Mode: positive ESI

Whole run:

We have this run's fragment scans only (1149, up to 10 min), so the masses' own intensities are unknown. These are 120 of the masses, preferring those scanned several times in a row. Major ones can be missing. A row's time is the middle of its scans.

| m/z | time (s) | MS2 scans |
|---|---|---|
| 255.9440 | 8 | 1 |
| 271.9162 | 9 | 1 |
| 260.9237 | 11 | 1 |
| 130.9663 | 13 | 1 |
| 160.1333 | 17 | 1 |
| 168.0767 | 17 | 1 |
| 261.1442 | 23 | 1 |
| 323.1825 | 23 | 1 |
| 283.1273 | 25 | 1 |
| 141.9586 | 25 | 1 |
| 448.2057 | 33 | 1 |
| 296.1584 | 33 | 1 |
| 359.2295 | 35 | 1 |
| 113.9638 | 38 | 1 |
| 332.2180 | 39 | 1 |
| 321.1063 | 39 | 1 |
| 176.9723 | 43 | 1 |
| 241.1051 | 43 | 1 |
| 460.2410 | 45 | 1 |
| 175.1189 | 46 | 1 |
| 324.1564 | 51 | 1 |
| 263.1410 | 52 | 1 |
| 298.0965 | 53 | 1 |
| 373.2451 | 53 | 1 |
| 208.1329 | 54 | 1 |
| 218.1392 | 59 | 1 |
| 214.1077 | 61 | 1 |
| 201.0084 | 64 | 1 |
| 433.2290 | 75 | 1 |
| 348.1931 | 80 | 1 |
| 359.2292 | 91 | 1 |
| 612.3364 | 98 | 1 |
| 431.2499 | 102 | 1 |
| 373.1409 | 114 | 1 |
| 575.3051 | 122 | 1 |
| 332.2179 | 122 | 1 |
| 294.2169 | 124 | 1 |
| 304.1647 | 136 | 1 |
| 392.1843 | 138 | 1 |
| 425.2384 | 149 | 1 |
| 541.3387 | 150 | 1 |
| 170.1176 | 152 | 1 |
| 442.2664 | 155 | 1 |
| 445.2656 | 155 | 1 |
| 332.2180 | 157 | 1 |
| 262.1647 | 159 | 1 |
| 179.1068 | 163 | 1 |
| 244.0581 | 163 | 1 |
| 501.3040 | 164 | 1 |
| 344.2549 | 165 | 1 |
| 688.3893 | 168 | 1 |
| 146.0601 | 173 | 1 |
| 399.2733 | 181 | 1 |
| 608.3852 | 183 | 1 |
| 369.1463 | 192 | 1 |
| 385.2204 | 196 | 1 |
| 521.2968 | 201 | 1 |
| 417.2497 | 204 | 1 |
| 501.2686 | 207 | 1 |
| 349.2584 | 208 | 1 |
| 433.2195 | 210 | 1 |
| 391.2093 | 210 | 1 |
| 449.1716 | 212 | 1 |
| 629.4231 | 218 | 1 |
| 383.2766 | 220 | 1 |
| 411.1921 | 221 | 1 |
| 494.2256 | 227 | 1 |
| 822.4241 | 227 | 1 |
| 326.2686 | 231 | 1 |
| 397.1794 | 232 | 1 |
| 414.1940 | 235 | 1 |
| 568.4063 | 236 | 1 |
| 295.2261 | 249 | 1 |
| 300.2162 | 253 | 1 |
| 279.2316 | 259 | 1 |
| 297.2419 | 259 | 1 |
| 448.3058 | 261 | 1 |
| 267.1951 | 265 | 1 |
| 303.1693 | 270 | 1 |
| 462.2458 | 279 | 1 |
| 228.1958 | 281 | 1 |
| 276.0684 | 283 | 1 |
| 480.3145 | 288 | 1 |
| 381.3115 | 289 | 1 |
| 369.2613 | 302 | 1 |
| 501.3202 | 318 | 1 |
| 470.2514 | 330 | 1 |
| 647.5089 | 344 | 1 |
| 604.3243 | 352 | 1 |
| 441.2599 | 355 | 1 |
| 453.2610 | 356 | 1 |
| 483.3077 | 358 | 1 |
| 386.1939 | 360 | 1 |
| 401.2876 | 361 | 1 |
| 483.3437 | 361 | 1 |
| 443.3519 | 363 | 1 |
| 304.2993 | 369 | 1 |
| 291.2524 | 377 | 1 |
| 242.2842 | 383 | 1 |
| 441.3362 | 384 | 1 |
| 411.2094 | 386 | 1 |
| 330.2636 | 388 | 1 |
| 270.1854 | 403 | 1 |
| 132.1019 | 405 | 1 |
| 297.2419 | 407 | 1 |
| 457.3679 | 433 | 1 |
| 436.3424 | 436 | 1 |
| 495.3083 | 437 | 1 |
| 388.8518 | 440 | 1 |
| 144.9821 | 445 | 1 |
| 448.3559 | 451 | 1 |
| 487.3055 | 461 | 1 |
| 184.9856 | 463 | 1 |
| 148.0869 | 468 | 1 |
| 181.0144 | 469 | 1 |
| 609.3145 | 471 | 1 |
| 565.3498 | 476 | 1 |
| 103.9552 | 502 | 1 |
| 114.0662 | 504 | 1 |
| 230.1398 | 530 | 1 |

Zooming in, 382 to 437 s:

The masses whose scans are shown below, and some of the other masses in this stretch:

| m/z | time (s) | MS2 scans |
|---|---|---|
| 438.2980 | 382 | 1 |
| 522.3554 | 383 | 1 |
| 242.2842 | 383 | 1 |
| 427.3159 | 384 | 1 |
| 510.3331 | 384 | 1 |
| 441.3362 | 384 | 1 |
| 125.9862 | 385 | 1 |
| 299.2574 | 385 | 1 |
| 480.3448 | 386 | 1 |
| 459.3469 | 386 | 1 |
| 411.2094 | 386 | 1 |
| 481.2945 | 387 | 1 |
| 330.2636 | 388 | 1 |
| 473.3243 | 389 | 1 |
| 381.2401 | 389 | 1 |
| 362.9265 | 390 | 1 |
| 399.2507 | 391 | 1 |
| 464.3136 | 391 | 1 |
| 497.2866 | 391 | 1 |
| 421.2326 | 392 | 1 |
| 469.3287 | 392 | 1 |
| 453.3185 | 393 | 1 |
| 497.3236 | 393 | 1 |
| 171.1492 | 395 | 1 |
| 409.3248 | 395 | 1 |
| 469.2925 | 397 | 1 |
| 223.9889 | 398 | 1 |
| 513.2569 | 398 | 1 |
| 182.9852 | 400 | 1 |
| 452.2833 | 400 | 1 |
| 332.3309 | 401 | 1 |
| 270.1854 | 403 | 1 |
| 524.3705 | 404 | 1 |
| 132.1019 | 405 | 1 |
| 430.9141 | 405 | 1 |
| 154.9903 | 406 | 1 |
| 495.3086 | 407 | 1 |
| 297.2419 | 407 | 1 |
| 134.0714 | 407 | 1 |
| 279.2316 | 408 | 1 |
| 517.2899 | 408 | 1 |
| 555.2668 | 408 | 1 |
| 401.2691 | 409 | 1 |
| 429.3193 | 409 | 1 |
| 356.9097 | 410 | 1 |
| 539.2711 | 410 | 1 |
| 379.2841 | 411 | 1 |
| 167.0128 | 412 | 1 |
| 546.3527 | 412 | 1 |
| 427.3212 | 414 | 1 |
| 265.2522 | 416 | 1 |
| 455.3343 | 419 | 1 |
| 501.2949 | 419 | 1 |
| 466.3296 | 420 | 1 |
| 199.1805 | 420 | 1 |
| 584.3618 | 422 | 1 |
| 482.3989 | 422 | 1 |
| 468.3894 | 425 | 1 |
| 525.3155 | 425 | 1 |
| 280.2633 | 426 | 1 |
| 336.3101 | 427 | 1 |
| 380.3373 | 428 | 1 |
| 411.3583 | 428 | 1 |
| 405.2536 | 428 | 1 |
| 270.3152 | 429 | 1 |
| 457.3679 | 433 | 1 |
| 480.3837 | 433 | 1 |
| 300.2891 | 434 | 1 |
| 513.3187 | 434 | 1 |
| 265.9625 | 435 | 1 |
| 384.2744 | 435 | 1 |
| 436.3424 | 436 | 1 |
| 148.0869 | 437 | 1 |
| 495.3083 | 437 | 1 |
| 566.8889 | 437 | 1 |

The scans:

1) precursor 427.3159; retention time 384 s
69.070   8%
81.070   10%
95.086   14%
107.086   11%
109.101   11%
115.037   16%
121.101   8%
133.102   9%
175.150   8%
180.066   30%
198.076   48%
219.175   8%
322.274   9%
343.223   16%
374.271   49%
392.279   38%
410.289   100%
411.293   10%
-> Tentative composition C23H43N2O5+. (p = 0.61).
Assigned peaks:
- 69.070: C5H9+
- 81.070: C6H9+
- 95.086: C7H11+
- 107.086: C8H11+
- 109.101: C8H13+
- 121.101: C9H13+
- 133.102: C10H13+
- 180.066: C9H10NO3+
- 198.076: C9H12NO4+
- 219.175: C15H23O+
- 322.274: C20H36NO2+
- 343.223: C17H31N2O5+ loss of C6H12
- 374.271: C23H36NO3+ loss of 2 H2O + NH3
- 392.279: C23H38NO4+ loss of H2O + NH3
- 410.289: C23H40NO5+ loss of NH3

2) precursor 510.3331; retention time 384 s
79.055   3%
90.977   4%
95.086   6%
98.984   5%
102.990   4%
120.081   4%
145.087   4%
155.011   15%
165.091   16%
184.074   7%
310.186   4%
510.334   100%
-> Small ions: 145.087 C7H13O3+, 120.081 C8H10N+, 95.086 C7H11+. Possible markers: 120.081 (phenylalanine immonium). Formula candidates: C28H49NO5P+, score 0.09. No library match.

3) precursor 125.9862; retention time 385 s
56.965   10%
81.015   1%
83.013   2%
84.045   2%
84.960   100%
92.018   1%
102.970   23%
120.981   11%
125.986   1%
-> Likely calcium adduct ion: CaC3H4NO2+. (p = 0.65)

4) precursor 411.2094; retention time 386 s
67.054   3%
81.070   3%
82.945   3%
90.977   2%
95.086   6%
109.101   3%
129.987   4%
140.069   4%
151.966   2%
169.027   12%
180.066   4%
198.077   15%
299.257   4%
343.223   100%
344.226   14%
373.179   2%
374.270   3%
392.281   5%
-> Small ions: 95.086 C7H11+. Formula candidates: C18H32N2NaO7+, score 0.12. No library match.

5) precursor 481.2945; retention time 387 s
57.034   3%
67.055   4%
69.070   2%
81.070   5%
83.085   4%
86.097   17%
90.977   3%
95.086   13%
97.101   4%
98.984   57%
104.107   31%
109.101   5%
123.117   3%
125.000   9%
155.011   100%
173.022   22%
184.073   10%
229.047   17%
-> Small ions: 109.101 C8H13+, 104.107 C5H14NO+, 95.086 C7H11+, 86.097 C5H12N+. Possible markers: 104.107 (choline). No confident formula. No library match.

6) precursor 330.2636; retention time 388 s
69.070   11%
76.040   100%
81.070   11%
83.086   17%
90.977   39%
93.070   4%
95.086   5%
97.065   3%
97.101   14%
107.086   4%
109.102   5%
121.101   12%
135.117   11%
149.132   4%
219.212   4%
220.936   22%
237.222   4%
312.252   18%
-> Tentatively 3-hydroxyhexadecanoyl glycine, CCCCCCCCCCCCCC(O)CC(=O)NCC(=O)O or a related isomer (C18H35NO4, [M+H]+). (p = 0.61). Likely class: Carboxylic acids and derivatives.
Assigned peaks:
- 69.070: C5H9+
- 76.040: C2H6NO2+
- 81.070: C6H9+
- 83.086: C6H11+
- 95.086: C7H11+
- 97.101: C7H13+
- 107.086: C8H11+
- 109.102: C8H13+
- 121.101: C9H13+
- 135.117: C10H15+
- 149.132: C11H17+
- 312.252: C18H34NO3+ loss of H2O

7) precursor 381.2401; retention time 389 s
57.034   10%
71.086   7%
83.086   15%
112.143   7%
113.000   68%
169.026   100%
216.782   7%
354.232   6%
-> [M+H-H2O]+ of C18H39O7P; best candidate, uncertain: Tri(butoxyethyl)phosphate, CCCCOCCOP(=O)(OCCOCCCC)OCCOCCCC. Another ion of the same compound would help confirm this. (p = 0.56).
Assigned peaks:
- 57.034: C3H5O+
- 71.086: C5H11+
- 83.086: C6H11+
- 113.000: CH6O4P+
- 169.026: C4H10O5P+

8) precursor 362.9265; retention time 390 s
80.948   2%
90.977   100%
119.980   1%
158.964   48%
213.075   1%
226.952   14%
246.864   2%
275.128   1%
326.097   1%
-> Likely salt cluster ion. (p = 0.94)

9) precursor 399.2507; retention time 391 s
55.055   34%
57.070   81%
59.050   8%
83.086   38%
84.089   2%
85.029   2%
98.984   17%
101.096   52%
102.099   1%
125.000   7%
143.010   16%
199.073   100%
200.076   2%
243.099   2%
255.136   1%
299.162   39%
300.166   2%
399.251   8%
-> Likely Tri(butoxyethyl)phosphate, CCCCOCCOP(=O)(OCCOCCCC)OCCOCCCC (C18H39O7P, [M+H]+). (p = 0.86). Likely class: Organic phosphoric acids and derivatives.
Assigned peaks:
- 55.055: C4H7+
- 57.070: C4H9+
- 59.050: C3H7O+
- 83.086: C6H11+
- 98.984: H4O4P+
- 101.096: C6H13O+
- 125.000: C2H6O4P+
- 143.010: C2H8O5P+
- 199.073: C6H16O5P+
- 299.162: C12H28O6P+
- 399.251: C18H40O7P+ precursor
Ranked candidates for C18H39O7P [M+H]+:
- Tri(butoxyethyl)phosphate, CCCCOCCOP(=O)(OCCOCCCC)OCCOCCCC, p=86%
- not listed, p=14%

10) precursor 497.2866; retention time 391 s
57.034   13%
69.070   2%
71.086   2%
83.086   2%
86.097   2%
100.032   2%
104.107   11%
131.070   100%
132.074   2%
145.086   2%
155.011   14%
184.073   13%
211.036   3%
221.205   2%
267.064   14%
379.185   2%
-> Tentative composition C23H46O9P+.
Assigned peaks:
- 57.034: C3H5O+
- 131.070: C6H11O3+
- 155.011: C3H8O5P+
- 267.064: C9H16O7P+

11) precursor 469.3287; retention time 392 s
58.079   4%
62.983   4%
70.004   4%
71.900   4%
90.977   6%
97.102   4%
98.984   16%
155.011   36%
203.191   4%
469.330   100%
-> Small ions: 97.102 C7H13+. Formula candidates: C23H50O7P+, score 0.36. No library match.

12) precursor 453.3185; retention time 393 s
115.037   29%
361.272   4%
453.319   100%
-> Likely formula C24H46O6 ([M+Na]+, ion C24H46NaO6+). (p = 0.99).
Assigned peaks:
- 115.037: C3H8NaO3+
- 361.272: C21H38NaO3+ loss of C3H8O3
- 453.319: C24H46NaO6+ precursor

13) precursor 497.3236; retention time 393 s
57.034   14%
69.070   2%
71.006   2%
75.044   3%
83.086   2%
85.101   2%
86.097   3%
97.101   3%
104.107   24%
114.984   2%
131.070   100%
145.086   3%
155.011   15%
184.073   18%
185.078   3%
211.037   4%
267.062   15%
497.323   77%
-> Tentative composition C29H46NaO5+. (p = 0.87). Likely class: Prenol lipids. Another ion of the same compound would help confirm this.
Assigned peaks:
- 57.034: C3H5O+
- 131.070: C6H11O3+
- 211.037: C11H8NaO3+
- 497.323: C29H46NaO5+ precursor

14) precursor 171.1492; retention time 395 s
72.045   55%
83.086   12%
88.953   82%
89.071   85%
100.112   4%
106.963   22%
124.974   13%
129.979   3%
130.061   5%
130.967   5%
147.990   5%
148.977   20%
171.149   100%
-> Likely formula C9H18N2O ([M+H]+, ion C9H19N2O+). (p = 0.87).
Assigned peaks:
- 72.045: C3H6NO+ loss of C6H13N
- 83.086: C6H11+ loss of C3H8N2O
- 89.071: C3H9N2O+ loss of C6H10
- 100.112: C6H14N+ loss of C3H5NO
- 171.149: C9H19N2O+ precursor
Ranked candidates for C9H18N2O [M+H]+:
- 3-Cyclohexyl-1,1-dimethylurea, CN(C)C(=O)NC1CCCCC1, p=31%
- 1-Cyclohexyl-3-ethylurea, CCNC(=O)NC1CCCCC1, p=4%
- not listed, p=65%

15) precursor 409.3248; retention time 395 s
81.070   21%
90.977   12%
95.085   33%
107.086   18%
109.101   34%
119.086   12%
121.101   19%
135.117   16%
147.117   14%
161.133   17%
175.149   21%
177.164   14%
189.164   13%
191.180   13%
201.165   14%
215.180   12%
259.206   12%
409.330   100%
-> Small ions: 161.133 C12H17+, 147.117 C11H15+, 135.117 C10H15+, 121.101 C9H13+, 119.086 C9H11+, 109.101 C8H13+, 107.086 C8H11+, 95.085 C7H11+, 81.070 C6H9+. Formula candidates: C24H45N2OS+, score 0.42. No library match.

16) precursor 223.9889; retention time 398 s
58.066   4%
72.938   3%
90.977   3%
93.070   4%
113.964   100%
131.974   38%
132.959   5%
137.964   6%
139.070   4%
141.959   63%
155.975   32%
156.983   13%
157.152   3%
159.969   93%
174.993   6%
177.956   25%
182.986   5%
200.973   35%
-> Likely inorganic or metal-containing ion. (p = 0.80)

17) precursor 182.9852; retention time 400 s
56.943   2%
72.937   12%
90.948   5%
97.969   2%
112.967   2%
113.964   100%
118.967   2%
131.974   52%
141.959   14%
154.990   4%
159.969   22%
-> Likely inorganic or metal-containing ion. (p = 0.80)

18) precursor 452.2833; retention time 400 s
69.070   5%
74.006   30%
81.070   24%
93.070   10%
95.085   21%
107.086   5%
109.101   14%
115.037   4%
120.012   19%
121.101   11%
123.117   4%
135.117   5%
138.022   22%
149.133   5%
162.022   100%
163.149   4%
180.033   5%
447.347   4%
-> [M+H]+ of C25H41NO4S; best candidate, uncertain: CC(=O)NC(CS(=O)CC=C(C)CCC=C(C)CCC=C(C)CCC=C(C)C)C(=O)O. (p = 0.52).
Assigned peaks:
- 69.070: C5H9+
- 74.006: C2H4NS+
- 81.070: C6H9+
- 93.070: C7H9+
- 95.085: C7H11+
- 107.086: C8H11+
- 109.101: C8H13+
- 120.012: C3H6NO2S+
- 121.101: C9H13+
- 135.117: C10H15+
- 138.022: C3H8NO3S+
- 149.133: C11H17+
- 162.022: C5H8NO3S+
- 180.033: C5H10NO4S+
Ranked candidates for C25H41NO4S [M+H]+:
- CC(=O)NC(CS(=O)CC=C(C)CCC=C(C)CCC=C(C)CCC=C(C)C)C(=O)O, p=52%
- not listed, p=48%

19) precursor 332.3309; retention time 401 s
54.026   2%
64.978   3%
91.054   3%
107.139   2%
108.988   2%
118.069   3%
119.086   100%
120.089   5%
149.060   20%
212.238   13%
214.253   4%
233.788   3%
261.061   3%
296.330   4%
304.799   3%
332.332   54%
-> Tentative composition C23H42N+. A better scan would help confirm this. (p = 0.69).
Assigned peaks:
- 119.086: C9H11+
- 212.238: C14H30N+
- 332.332: C23H42N+ precursor

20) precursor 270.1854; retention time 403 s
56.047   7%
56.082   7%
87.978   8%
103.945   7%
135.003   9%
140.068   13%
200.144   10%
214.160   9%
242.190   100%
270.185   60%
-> Likely formula C18H23NO ([M+H]+, ion C18H24NO+). A better scan would help confirm this. (p = 0.86).
Assigned peaks:
- 200.144: C14H18N+ loss of C4H6O
- 214.160: C15H20N+ loss of C3H4O
- 242.190: C17H24N+ loss of CO
- 270.185: C18H24NO+ precursor

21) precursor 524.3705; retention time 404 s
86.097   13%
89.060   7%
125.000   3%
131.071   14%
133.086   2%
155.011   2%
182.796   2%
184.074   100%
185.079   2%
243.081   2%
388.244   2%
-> The ion is C26H55NO7P+. (p = 1.00). Likely class: Glycerophospholipids.
Assigned peaks:
- 86.097: C5H12N+
- 131.071: C6H11O3+
- 184.074: C5H15NO4P+

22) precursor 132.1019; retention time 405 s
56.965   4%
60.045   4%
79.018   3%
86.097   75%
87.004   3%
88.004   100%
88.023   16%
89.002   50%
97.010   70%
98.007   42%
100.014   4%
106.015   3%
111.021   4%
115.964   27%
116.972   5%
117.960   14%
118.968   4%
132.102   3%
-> The ion is C6H14NO2+. Much of the strong signal is not assigned to this ion.

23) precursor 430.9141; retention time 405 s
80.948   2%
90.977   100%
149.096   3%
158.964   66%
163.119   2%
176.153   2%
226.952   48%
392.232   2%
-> Likely salt cluster ion. (p = 0.84)

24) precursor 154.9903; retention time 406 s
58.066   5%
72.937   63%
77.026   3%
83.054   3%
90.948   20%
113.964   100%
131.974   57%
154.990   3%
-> Likely inorganic or metal-containing ion. (p = 0.80)

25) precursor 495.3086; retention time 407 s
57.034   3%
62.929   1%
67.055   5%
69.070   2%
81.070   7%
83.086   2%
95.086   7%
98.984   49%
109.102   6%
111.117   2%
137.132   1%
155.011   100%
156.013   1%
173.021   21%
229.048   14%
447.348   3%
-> Likely formula C24H47O8P ([M+H]+, ion C24H48O8P+). (p = 0.99). Likely class: Glycerophospholipids.
Assigned peaks:
- 67.055: C5H7+
- 81.070: C6H9+
- 95.086: C7H11+
- 98.984: H4O4P+
- 109.102: C8H13+
- 155.011: C3H8O5P+
- 173.021: C3H10O6P+
- 229.048: C6H14O7P+

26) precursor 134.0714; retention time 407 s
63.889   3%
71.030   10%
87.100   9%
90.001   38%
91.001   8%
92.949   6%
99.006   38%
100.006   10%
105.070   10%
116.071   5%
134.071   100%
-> The ion is C7H8N3+. A better scan would help confirm this.

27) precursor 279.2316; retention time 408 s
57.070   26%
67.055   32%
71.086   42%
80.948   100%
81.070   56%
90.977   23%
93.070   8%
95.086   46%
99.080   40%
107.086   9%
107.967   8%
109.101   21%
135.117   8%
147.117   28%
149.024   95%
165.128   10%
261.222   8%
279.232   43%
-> The ion is C18H31O2+. (p = 1.00). Likely class: Fatty Acyls. Possibly formed in the source.
Assigned peaks:
- 57.070: C4H9+
- 67.055: C5H7+
- 71.086: C5H11+
- 81.070: C6H9+
- 93.070: C7H9+
- 95.086: C7H11+
- 99.080: C6H11O+
- 107.086: C8H11+
- 109.101: C8H13+
- 135.117: C10H15+
- 147.117: C11H15+
- 165.128: C11H17O+
- 261.222: C18H29O+ loss of H2O
- 279.232: C18H31O2+ precursor

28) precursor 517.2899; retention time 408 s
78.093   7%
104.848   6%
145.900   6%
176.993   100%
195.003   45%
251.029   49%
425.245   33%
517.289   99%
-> Elutes with scan 25, and together they fit one molecule, C24H47O8P, as [M+H]+ there and [M+Na]+ here. Tentatively the lipid LPG O-18:2 (C24H47O8P, [M+Na]+). (p = 0.66).
Assigned peaks:
- 176.993: C3H7NaO5P+
- 195.003: C3H9NaO6P+
- 251.029: C6H13NaO7P+
- 517.289: C24H47NaO8P+ precursor

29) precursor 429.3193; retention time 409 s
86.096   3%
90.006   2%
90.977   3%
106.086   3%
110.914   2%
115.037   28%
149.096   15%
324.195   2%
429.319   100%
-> Tentative composition C22H46NaO6+. A better scan would help confirm this. (p = 0.72).
Assigned peaks:
- 115.037: C3H8NaO3+
- 149.096: C10H13O+
- 429.319: C22H46NaO6+ precursor

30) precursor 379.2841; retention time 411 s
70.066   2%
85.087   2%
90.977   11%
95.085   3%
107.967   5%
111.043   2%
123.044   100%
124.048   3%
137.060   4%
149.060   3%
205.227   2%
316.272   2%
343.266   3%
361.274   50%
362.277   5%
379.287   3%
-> Likely formula C23H38O4 ([M+H]+, ion C23H39O4+). (p = 0.95).
Assigned peaks:
- 123.044: C7H7O2+
- 361.274: C23H37O3+ loss of H2O
- 379.287: C23H39O4+ precursor

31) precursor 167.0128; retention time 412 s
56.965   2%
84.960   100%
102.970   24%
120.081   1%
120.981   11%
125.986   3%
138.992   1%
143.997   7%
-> Likely inorganic or metal-containing ion. (p = 0.80)

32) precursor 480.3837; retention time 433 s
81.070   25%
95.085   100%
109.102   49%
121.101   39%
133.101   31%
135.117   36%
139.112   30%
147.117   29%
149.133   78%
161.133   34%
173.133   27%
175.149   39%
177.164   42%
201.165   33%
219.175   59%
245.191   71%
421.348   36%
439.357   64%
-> Tentative composition C32H50NO2+. (p = 0.50).
Assigned peaks:
- 81.070: C6H9+
- 95.085: C7H11+
- 109.102: C8H13+
- 121.101: C9H13+
- 133.101: C10H13+
- 135.117: C10H15+
- 139.112: C9H15O+
- 147.117: C11H15+
- 149.133: C11H17+
- 161.133: C12H17+
- 173.133: C13H17+
- 175.149: C13H19+
- 177.164: C13H21+
- 201.165: C15H21+
- 219.175: C15H23O+
- 245.191: C17H25O+
- 421.348: C30H45O+ loss of C2H5NO
- 439.357: C30H47O2+ loss of C2H3N

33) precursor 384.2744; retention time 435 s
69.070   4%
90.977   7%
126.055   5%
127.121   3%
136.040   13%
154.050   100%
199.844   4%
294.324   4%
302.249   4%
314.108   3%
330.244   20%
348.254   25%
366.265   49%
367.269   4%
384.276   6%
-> Likely formula C21H37NO5 ([M+H]+, ion C21H38NO5+). (p = 0.84).
Assigned peaks:
- 126.055: C6H8NO2+
- 136.040: C7H6NO2+
- 154.050: C7H8NO3+
- 330.244: C21H32NO2+ loss of 3 H2O
- 348.254: C21H34NO3+ loss of 2 H2O
- 366.265: C21H36NO4+ loss of H2O
- 384.276: C21H38NO5+ precursor

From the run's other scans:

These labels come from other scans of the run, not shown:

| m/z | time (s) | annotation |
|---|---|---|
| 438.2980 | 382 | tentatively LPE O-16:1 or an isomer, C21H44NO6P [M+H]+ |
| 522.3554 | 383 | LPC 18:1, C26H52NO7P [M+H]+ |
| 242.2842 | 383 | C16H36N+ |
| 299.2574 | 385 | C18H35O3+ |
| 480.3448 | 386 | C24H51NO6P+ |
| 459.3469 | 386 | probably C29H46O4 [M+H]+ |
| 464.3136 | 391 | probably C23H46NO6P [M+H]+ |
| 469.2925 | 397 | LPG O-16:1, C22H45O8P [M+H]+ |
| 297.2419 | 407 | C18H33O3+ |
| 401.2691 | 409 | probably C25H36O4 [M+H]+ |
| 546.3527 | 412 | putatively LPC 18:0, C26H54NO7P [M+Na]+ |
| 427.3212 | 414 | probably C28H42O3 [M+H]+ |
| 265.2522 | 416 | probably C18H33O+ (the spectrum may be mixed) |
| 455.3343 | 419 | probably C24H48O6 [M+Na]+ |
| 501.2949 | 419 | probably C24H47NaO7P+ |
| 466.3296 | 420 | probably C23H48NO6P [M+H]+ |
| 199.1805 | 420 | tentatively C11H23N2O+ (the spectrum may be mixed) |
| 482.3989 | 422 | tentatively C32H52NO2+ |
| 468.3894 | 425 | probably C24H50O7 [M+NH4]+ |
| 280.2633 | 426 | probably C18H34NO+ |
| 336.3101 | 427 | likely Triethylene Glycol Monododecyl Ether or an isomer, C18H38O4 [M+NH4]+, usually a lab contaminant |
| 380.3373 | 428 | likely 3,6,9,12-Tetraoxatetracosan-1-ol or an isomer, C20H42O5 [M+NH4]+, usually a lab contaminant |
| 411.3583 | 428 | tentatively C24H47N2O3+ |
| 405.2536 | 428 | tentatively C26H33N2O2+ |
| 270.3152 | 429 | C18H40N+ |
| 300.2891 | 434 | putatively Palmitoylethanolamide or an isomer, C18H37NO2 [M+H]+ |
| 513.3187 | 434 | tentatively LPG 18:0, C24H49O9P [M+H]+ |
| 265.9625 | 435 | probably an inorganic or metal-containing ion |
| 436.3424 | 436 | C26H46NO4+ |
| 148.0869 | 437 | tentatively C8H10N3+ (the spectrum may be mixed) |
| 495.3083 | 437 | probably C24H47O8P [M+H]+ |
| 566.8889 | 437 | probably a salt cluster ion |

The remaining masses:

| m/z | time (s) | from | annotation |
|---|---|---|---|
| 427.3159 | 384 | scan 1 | tentatively C23H43N2O5+ |
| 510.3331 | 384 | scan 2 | no label |
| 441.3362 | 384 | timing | probably [M+H-H2O]+ of the molecule that gives 459.3469 (C29H46O4) |
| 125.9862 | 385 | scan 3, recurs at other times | probably a calcium adduct ion (perhaps background, or a peak's tail) |
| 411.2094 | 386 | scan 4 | no label |
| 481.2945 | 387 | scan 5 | no label |
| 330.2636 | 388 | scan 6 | tentatively 3-hydroxyhexadecanoyl glycine or an isomer, C18H35NO4 [M+H]+ |
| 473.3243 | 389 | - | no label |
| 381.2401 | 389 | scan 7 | tentatively Tri(butoxyethyl)phosphate, C18H39O7P [M+H-H2O]+, usually a lab contaminant |
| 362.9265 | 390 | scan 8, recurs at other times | probably a salt cluster ion (perhaps background, or a peak's tail) |
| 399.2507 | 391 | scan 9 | likely Tri(butoxyethyl)phosphate, C18H39O7P [M+H]+, usually a lab contaminant |
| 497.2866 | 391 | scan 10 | tentatively C23H46O9P+ |
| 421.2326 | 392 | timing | probably [M+Na]+ of the molecule that gives 399.2507 (likely Tri(butoxyethyl)phosphate), usually a lab contaminant |
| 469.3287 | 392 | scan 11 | no label |
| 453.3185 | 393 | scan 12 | probably C24H46O6 [M+Na]+ |
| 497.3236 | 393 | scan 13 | tentatively C29H46NaO5+ |
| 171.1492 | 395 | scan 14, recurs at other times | probably C9H18N2O [M+H]+ (perhaps background, or a peak's tail) |
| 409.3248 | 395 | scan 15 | no label |
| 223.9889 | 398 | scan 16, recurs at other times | probably an inorganic or metal-containing ion (perhaps background, or a peak's tail) |
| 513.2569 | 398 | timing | probably [M+2Na-H]+ of the molecule that gives 469.2925 (LPG O-16:1) |
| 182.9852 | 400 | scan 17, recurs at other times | probably an inorganic or metal-containing ion (perhaps background, or a peak's tail) |
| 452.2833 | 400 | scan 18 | tentatively CC(=O)NC(CS(=O)CC=C(C)CCC=C(C)CCC=C(C)CCC=C(C)C)C(=O)O, C25H41NO4S [M+H]+ |
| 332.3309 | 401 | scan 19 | tentatively C23H42N+ |
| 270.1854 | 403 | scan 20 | probably C18H23NO [M+H]+ |
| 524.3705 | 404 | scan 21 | C26H55NO7P+ |
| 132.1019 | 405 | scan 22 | probably C6H14NO2+ (the spectrum may be mixed) |
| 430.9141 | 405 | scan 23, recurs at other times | probably a salt cluster ion (perhaps background, or a peak's tail) |
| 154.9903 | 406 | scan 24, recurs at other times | probably an inorganic or metal-containing ion (perhaps background, or a peak's tail) |
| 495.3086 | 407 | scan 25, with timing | probably [M+H]+ of the molecule that gives 517.2899 (tentatively LPG O-18:2) |
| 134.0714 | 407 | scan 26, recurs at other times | probably C7H8N3+ (perhaps background, or a peak's tail) |
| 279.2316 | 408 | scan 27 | C18H31O2+ |
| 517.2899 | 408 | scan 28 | tentatively LPG O-18:2, C24H47O8P [M+Na]+ |
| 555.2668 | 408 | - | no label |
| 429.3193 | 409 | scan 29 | tentatively C22H46NaO6+ |
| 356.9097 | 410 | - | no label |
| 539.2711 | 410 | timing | probably [M+2Na-H]+ of the molecule that gives 517.2899 (tentatively LPG O-18:2) |
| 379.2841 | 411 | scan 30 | probably C23H38O4 [M+H]+ |
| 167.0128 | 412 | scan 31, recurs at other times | probably an inorganic or metal-containing ion (perhaps background, or a peak's tail) |
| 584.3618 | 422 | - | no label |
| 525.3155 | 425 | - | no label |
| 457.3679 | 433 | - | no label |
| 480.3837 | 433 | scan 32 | tentatively C32H50NO2+ |
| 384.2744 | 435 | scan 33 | probably C21H37NO5 [M+H]+ |

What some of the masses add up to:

- At 386 s, 2 masses probably come from one molecule, C29H46O4: 459.3469 [M+H]+ and 441.3362 [M+H-H2O]+.
- At 391 s, 2 masses probably come from one molecule, likely Tri(butoxyethyl)phosphate (C18H39O7P), usually a lab contaminant: 399.2507 [M+H]+ and 421.2326 [M+Na]+.
- At 397 s, 2 masses probably come from one molecule, LPG O-16:1 (C22H45O8P): 469.2925 [M+H]+ and 513.2569 [M+2Na-H]+.
- At 408 s, 3 masses probably come from one molecule, tentatively LPG O-18:2 (C24H47O8P): 517.2899 [M+Na]+, 495.3086 [M+H]+ and 539.2711 [M+2Na-H]+.